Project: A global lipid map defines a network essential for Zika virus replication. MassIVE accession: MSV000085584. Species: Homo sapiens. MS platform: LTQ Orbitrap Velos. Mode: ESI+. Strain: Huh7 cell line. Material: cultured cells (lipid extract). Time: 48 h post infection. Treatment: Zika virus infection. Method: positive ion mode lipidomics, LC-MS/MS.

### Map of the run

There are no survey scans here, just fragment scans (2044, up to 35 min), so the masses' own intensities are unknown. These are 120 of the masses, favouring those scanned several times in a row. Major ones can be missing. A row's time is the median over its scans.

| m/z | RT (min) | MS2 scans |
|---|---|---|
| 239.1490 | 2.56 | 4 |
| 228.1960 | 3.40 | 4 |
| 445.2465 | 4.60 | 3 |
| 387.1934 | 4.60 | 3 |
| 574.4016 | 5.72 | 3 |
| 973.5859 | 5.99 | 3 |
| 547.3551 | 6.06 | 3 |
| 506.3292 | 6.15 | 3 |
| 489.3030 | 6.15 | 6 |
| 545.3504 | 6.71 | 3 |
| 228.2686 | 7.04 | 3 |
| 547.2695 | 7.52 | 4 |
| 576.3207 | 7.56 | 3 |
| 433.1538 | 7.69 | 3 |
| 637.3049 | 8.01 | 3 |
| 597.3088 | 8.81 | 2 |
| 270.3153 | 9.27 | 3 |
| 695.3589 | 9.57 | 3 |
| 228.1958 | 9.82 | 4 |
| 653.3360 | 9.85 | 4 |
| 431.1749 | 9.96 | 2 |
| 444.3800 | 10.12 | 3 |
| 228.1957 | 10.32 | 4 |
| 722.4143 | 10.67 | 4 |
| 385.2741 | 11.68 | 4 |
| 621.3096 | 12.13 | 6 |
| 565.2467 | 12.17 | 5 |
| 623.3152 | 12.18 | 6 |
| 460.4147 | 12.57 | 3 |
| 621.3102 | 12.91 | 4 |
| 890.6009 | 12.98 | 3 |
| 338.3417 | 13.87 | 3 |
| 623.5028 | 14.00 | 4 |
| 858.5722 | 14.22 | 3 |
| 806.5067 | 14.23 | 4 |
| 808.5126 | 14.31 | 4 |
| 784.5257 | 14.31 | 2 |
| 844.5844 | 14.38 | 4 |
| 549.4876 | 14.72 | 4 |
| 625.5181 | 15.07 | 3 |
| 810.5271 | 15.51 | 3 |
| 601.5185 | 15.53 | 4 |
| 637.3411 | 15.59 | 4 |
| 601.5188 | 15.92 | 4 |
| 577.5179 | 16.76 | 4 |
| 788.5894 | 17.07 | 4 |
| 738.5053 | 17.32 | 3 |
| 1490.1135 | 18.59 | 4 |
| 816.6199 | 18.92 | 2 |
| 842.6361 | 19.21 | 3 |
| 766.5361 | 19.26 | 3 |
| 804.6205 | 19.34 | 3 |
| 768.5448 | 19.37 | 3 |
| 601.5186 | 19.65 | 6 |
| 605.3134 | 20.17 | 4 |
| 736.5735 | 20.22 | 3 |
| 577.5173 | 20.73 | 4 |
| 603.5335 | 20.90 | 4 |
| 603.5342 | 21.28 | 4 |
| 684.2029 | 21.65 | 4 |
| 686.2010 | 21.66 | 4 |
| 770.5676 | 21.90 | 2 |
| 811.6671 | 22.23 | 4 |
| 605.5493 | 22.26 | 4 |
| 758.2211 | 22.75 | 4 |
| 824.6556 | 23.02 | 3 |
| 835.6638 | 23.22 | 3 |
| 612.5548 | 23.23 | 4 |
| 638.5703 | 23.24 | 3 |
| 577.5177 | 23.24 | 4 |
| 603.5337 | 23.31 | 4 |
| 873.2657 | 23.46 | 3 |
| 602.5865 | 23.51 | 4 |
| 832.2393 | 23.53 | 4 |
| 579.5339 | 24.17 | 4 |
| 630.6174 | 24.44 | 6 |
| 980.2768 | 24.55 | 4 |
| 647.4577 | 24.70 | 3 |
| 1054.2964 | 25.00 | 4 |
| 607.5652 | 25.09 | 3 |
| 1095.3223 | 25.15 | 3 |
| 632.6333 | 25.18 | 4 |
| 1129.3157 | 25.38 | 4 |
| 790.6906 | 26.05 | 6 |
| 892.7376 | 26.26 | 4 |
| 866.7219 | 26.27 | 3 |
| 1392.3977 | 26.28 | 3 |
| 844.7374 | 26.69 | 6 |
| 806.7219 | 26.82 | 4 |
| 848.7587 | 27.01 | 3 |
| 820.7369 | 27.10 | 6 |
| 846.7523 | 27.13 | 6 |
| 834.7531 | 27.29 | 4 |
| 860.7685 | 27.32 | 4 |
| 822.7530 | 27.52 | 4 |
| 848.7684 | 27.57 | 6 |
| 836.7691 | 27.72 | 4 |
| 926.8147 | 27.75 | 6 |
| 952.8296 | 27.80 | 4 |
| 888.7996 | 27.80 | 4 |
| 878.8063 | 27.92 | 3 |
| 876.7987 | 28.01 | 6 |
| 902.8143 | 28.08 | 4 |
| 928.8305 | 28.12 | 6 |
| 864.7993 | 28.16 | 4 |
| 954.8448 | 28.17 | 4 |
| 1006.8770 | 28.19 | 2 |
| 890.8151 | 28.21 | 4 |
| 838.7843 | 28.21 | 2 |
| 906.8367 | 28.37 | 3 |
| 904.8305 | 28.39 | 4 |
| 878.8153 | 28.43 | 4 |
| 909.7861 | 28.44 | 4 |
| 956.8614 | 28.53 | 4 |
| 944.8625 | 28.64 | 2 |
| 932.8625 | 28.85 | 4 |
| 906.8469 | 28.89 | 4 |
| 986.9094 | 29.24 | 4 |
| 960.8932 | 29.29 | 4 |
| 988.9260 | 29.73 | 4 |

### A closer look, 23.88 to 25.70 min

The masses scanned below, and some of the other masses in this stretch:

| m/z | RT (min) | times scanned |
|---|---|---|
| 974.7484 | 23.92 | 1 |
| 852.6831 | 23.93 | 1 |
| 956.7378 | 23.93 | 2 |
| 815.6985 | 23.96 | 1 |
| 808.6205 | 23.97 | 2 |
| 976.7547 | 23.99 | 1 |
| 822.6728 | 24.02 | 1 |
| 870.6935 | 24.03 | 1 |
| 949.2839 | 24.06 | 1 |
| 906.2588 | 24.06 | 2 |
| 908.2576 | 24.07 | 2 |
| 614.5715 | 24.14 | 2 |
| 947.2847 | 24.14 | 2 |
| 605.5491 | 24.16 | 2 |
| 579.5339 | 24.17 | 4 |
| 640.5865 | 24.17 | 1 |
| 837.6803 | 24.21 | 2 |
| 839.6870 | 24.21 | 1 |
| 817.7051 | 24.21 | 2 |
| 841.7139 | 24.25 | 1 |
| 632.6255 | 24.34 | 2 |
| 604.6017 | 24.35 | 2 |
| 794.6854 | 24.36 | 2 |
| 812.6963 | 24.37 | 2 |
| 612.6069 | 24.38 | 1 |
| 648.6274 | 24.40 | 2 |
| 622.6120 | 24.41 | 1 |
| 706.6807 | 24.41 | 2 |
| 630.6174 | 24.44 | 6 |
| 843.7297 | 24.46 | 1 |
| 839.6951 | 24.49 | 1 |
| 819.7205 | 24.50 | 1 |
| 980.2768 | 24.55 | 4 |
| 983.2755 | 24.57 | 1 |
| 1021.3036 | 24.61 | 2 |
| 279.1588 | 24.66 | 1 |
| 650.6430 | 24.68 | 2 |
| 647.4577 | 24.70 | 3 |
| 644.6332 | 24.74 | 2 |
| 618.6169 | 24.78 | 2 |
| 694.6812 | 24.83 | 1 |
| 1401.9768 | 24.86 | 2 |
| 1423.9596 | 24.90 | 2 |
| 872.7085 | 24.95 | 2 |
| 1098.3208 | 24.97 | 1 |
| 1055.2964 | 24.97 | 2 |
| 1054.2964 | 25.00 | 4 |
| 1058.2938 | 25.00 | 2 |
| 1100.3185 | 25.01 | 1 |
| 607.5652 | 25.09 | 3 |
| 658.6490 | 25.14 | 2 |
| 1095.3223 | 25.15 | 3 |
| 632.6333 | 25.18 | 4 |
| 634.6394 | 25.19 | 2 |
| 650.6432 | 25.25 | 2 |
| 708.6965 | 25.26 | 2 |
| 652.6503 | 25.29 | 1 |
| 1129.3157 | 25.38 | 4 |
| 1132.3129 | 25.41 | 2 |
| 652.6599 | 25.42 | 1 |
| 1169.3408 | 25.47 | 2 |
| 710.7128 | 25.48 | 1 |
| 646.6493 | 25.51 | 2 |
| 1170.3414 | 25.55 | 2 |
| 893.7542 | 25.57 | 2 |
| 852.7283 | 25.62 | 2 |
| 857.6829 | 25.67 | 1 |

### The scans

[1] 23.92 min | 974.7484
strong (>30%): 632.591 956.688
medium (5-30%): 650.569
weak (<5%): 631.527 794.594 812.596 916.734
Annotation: Tentative composition C54H104NO13+. This scan alone may not settle the call. Much of the strong signal is not assigned to this ion.

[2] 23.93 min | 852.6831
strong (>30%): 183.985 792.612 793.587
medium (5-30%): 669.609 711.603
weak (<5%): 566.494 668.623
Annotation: Tentative composition C50H95NO7P+. This scan alone may not settle the call. Much of the strong signal is not assigned to this ion.

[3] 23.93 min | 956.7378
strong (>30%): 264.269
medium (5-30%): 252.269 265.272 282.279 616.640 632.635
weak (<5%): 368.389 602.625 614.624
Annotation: Tentatively the lipid Hex2Cer 42:1;O2 (C54H103NO13, [M+H-H2O]+). (p = 0.67).
Annotated peaks: 632.635 C42H82NO2+; 616.640 C42H82NO+; 614.624 C42H80NO+; 282.279 C18H36NO+; 264.269 C18H34N+; 252.269 C17H34N+

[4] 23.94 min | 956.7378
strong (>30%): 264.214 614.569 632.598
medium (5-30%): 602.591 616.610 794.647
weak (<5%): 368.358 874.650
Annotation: Ion formula C54H102NO12+; adduct and structure open. This scan alone may not settle the call.

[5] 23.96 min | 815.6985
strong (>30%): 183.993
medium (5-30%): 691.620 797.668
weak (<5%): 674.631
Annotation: Tentative composition C47H96N2O6P+.

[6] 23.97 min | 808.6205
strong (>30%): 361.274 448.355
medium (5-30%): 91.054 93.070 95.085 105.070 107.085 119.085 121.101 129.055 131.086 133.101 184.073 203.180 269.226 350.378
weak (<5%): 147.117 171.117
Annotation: Ion formula C47H87NO7P+; adduct and structure open. (p = 0.99). Class: Glycerophospholipids.
Annotated peaks: 448.355 C24H51NO4P+; 361.274 C23H37O3+; 350.378 C24H48N+; 269.226 C20H29+; 203.180 C15H23+; 184.073 C5H15NO4P+; 171.117 C13H15+; 147.117 C11H15+; 133.101 C10H13+; 131.086 C10H11+; 129.055 C6H9O3+; 121.101 C9H13+; 119.085 C9H11+; 107.085 C8H11+; 105.070 C8H9+; 95.085 C7H11+; 93.070 C7H9+; 91.054 C7H7+

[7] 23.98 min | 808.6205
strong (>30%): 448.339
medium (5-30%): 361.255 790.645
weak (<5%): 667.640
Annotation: Ion formula C47H87NO7P+; adduct and structure open. This scan alone may not settle the call.

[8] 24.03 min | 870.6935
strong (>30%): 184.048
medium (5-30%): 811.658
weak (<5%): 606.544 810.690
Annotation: Tentative composition C50H97NO8P+. This scan alone may not settle the call.

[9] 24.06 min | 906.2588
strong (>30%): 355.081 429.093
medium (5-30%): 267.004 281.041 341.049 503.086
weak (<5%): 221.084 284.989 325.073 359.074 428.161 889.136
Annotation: Reads as siloxane background ion. This scan alone may not settle the call. (p = 0.93)

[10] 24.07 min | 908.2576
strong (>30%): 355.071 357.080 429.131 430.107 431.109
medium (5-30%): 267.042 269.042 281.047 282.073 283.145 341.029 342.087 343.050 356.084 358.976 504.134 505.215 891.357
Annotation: Reads as siloxane background ion. This scan alone may not settle the call. (p = 0.93)

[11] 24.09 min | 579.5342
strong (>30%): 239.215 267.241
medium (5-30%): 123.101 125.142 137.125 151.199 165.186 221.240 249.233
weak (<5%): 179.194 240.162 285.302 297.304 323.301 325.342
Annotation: Ion formula C37H71O4+; adduct and structure open. This scan alone may not settle the call.

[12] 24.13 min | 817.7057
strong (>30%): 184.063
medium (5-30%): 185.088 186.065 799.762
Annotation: Tentative composition C47H96N2O6P+. The selected precursor is its M+2 isotope peak.

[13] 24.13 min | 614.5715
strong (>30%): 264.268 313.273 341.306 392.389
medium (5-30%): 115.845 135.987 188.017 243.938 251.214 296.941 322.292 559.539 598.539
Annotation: Tentative composition C37H76NO5+. (p = 0.76). Class: Glycerolipids.
Annotated peaks: 598.539 C36H72NO5+; 341.306 C21H41O3+; 313.273 C19H37O3+; 264.268 C18H34N+

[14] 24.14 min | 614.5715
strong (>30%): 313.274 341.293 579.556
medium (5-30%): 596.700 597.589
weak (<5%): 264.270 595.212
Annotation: Ion formula C37H76NO5+; adduct and structure open. (p = 0.98). Class: Glycerolipids.
Annotated peaks: 313.274 C19H37O3+

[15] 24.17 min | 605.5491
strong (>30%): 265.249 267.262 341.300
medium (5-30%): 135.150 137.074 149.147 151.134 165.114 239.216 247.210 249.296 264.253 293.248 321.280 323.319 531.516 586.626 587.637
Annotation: Tentative composition C39H73O4+.

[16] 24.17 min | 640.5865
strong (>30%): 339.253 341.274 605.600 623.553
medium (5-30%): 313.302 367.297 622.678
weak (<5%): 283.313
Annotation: Tentative composition C39H78NO5+.

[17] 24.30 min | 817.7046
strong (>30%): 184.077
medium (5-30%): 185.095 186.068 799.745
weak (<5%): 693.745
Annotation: Tentative composition C47H96N2O6P+. The selected precursor is its M+2 isotope peak.

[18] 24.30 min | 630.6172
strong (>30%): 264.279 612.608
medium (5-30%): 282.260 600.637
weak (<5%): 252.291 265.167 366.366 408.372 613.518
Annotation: Ion formula C42H80NO2+; adduct and structure open. This scan alone may not settle the call.

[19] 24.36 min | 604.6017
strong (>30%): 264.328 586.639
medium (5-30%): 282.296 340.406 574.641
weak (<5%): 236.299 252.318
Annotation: Ion formula C40H78NO2+; adduct and structure open. This scan alone may not settle the call. Much of the strong signal is not assigned to this ion.

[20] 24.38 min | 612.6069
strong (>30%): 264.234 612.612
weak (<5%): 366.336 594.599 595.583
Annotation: Ion formula C42H78NO+; adduct and structure open. This ion alone may not settle the call.

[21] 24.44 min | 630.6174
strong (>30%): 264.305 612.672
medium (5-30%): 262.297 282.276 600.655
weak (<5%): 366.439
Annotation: Ion formula C42H80NO2+; adduct and structure open. This scan alone may not settle the call. Much of the strong signal is not assigned to this ion.

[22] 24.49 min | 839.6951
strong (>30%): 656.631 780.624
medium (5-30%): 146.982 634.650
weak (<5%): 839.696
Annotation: Ion C47H97N2NaO6P+, likely [M+Na]+ of C47H97N2O6P; structure open. (p = 0.76). Class: Sphingolipids.
Annotated peaks: 839.696 C47H97N2NaO6P+ (precursor); 780.624 C44H88NNaO6P+; 634.650 C42H84NO2+; 146.982 C2H5NaO4P+

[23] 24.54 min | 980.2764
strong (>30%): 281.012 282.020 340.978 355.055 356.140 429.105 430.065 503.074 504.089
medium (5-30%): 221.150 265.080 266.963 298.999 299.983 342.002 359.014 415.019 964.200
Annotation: Reads as siloxane background ion. This scan alone may not settle the call. (p = 0.93)

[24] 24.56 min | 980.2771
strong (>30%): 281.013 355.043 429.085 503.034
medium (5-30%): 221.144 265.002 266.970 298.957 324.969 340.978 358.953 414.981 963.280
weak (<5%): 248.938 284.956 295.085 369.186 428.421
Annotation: Reads as siloxane background ion. This scan alone may not settle the call. (p = 0.93)

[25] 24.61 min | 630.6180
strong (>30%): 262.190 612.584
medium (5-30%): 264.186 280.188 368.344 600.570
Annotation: Tentatively the lipid Cer 42:2;O2 (C42H81NO3, [M+H-H2O]+). This scan alone may not settle the call. (p = 0.60).
Annotated peaks: 612.584 C42H76O2+•; 600.570 C40H74NO2+

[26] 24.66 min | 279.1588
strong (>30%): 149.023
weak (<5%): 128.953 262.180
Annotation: Ion C16H23O4+, likely [M+H]+ of C16H22O4; structure open. (p = 0.83). Class: Benzene and substituted derivatives. This scan alone may not settle the call.
Annotated peaks: 149.023 C8H5O3+
Ranked candidates for C16H22O4 [M+H]+: Diisobutyl phthalate, CC(C)COC(=O)c1ccccc1C(=O)OCC(C)C 27%; Dibutyl phthalate, CCCCOC(=O)c1ccccc1C(=O)OCCCC 7%; Octyl hydrogen phthalate, CCCCCCCCOC(=O)c1ccccc1C(=O)O 6%; not listed 60%

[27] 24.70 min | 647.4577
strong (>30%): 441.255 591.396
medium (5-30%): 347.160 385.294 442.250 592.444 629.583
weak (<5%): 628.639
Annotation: Ion C42H64O3P+, likely [M+H]+ of C42H63O3P; structure open. (p = 0.89). Class: Benzene and substituted derivatives. This scan alone may not settle the call.
Annotated peaks: 591.396 C38H56O3P+; 441.255 C27H38O3P+
Ranked candidates for C42H63O3P [M+H]+: Irgafos 168, CC(C)(C)c1ccc(OP(Oc2ccc(C(C)(C)C)cc2C(C)(C)C)Oc2ccc(C(C)(C)C)cc2C(C)(C)C)c(C(C)(C)C)c1 38%; tris(3,5-ditert-butylphenyl) phosphite, CC(C)(C)c1cc(OP(Oc2cc(C(C)(C)C)cc(C(C)(C)C)c2)Oc2cc(C(C)(C)C)cc(C(C)(C)C)c2)cc(C(C)(C)C)c1 3%; not listed 59%

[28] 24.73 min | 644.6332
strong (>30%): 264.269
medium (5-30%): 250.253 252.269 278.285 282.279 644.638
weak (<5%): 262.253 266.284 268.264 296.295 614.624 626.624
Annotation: Lipid: Cer 18:1;O2/25:1 (C43H83NO3, [M+H-H2O]+). Double-bond positions are not determined.
Annotated peaks: 644.638 C43H82NO2+ (precursor); 626.624 C43H80NO+; 282.279 C18H36NO+; 278.285 C19H36N+; 264.269 C18H34N+; 252.269 C17H34N+; 250.253 C17H32N+

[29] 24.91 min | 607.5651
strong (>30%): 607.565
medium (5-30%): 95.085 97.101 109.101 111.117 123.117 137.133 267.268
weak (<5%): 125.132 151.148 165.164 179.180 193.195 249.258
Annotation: Ion formula C39H75O4+; adduct and structure open. (p = 1.00). Class: Glycerolipids.
Annotated peaks: 607.565 C39H75O4+ (precursor); 267.268 C18H35O+; 249.258 C18H33+; 165.164 C12H21+; 151.148 C11H19+; 137.133 C10H17+; 125.132 C9H17+; 123.117 C9H15+; 111.117 C8H15+; 109.101 C8H13+; 97.101 C7H13+; 95.085 C7H11+

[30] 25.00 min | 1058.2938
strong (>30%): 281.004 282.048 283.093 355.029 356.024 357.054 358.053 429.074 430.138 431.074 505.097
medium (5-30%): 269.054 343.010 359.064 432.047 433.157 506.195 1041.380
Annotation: Reads as siloxane background ion. This scan alone may not settle the call. (p = 0.93)

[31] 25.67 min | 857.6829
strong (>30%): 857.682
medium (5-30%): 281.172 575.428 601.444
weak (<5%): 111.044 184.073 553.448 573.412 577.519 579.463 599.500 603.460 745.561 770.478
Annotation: Ion C51H94NaO8+, likely [M+Na]+ of C51H94O8; structure open. (p = 0.97). Class: Glycerolipids.
Annotated peaks: 857.682 C51H94NaO8+ (precursor); 745.561 C43H78NaO8+; 601.444 C35H62NaO6+; 599.500 C37H68NaO4+; 573.412 C33H58NaO6+; 281.172 C14H26NaO4+

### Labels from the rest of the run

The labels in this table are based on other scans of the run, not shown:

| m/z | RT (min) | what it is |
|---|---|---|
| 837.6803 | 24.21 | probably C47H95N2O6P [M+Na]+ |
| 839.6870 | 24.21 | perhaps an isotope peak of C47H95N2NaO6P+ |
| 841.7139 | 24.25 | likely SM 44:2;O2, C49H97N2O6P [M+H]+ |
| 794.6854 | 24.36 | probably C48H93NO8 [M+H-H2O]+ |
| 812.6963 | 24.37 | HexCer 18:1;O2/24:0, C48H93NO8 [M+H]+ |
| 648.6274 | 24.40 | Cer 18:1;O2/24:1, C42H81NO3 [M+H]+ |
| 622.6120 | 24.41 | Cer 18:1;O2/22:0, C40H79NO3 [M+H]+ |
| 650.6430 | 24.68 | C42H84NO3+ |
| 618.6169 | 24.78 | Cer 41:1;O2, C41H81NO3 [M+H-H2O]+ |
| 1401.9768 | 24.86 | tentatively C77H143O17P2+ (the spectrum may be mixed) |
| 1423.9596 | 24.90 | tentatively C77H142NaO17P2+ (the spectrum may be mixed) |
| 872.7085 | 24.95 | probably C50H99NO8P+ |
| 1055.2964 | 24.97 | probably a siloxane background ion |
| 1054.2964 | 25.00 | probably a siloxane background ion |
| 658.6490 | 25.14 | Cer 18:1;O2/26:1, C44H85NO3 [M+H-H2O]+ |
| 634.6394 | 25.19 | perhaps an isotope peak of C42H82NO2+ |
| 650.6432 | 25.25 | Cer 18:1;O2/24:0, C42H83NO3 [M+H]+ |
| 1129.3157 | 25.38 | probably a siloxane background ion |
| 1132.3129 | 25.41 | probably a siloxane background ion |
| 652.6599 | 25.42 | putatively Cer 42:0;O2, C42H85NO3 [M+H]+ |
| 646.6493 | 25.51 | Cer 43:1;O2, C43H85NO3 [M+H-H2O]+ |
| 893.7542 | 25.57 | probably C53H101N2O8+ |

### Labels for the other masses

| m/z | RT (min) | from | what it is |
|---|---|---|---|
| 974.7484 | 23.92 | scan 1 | tentatively C54H104NO13+ (the spectrum may be mixed) |
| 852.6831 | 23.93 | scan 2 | tentatively C50H95NO7P+ (the spectrum may be mixed) |
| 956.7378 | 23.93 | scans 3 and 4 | tentatively Hex2Cer 42:1;O2, C54H103NO13 [M+H-H2O]+ |
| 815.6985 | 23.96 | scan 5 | tentatively C47H96N2O6P+ |
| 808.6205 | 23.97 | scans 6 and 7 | C47H87NO7P+ |
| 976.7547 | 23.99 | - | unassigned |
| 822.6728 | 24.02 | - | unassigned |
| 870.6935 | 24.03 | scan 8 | tentatively C50H97NO8P+ |
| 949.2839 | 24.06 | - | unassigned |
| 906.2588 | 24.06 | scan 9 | probably a siloxane background ion |
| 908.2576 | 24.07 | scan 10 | probably a siloxane background ion |
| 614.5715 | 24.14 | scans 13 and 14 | tentatively C37H76NO5+ |
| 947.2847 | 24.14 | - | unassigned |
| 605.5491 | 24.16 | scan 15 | tentatively C39H73O4+ |
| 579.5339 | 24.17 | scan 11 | probably C37H71O4+ |
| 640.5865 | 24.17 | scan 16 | tentatively C39H78NO5+ |
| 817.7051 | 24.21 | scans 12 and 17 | perhaps an isotope peak of C47H96N2O6P+ |
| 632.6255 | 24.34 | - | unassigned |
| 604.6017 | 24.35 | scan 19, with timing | probably [M+H-H2O]+ of the molecule that gives 622.6120 (Cer 18:1;O2/22:0) |
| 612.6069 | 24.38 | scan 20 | probably C42H78NO+ |
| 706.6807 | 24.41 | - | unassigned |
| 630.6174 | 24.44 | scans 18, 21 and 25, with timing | probably [M+H-H2O]+ of the molecule that gives 648.6274 (Cer 18:1;O2/24:1) |
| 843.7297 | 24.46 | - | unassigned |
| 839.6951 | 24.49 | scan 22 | probably C47H97N2O6P [M+Na]+ |
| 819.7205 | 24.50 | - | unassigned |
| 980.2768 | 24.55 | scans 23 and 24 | probably a siloxane background ion |
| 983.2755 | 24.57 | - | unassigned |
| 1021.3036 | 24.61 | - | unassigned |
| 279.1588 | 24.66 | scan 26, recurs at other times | probably C16H22O4 [M+H]+ (perhaps background, or a peak's tail) |
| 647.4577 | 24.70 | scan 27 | probably C42H63O3P [M+H]+ |
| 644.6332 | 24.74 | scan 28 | Cer 18:1;O2/25:1, C43H83NO3 [M+H-H2O]+ |
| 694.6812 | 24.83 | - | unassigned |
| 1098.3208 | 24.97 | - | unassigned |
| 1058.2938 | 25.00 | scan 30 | probably a siloxane background ion |
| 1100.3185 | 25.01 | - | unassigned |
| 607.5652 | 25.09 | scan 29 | C39H75O4+ |
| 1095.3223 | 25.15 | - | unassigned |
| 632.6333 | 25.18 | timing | probably [M+H-H2O]+ of the molecule that gives 650.6432 (Cer 18:1;O2/24:0) |
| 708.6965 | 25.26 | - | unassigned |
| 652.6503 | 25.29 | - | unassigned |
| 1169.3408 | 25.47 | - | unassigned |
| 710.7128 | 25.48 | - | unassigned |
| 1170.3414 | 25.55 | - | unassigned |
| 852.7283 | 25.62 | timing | probably [M+NH4]+ of the molecule that gives 857.6829 (C51H94O8) |
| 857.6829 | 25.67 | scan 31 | probably C51H94O8 [M+Na]+ |

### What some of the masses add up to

- At 24.40 min, 2 masses probably come from one molecule, Cer 18:1;O2/24:1 (C42H81NO3): 648.6274 [M+H]+ and 630.6174 [M+H-H2O]+.
- At 24.41 min, 2 masses probably come from one molecule, Cer 18:1;O2/22:0 (C40H79NO3): 622.6120 [M+H]+ and 604.6017 [M+H-H2O]+.
- At 25.25 min, 2 masses probably come from one molecule, Cer 18:1;O2/24:0 (C42H83NO3): 650.6432 [M+H]+ and 632.6333 [M+H-H2O]+.
- At 25.67 min, 2 masses probably come from one molecule, C51H94O8: 857.6829 [M+Na]+ and 852.7283 [M+NH4]+.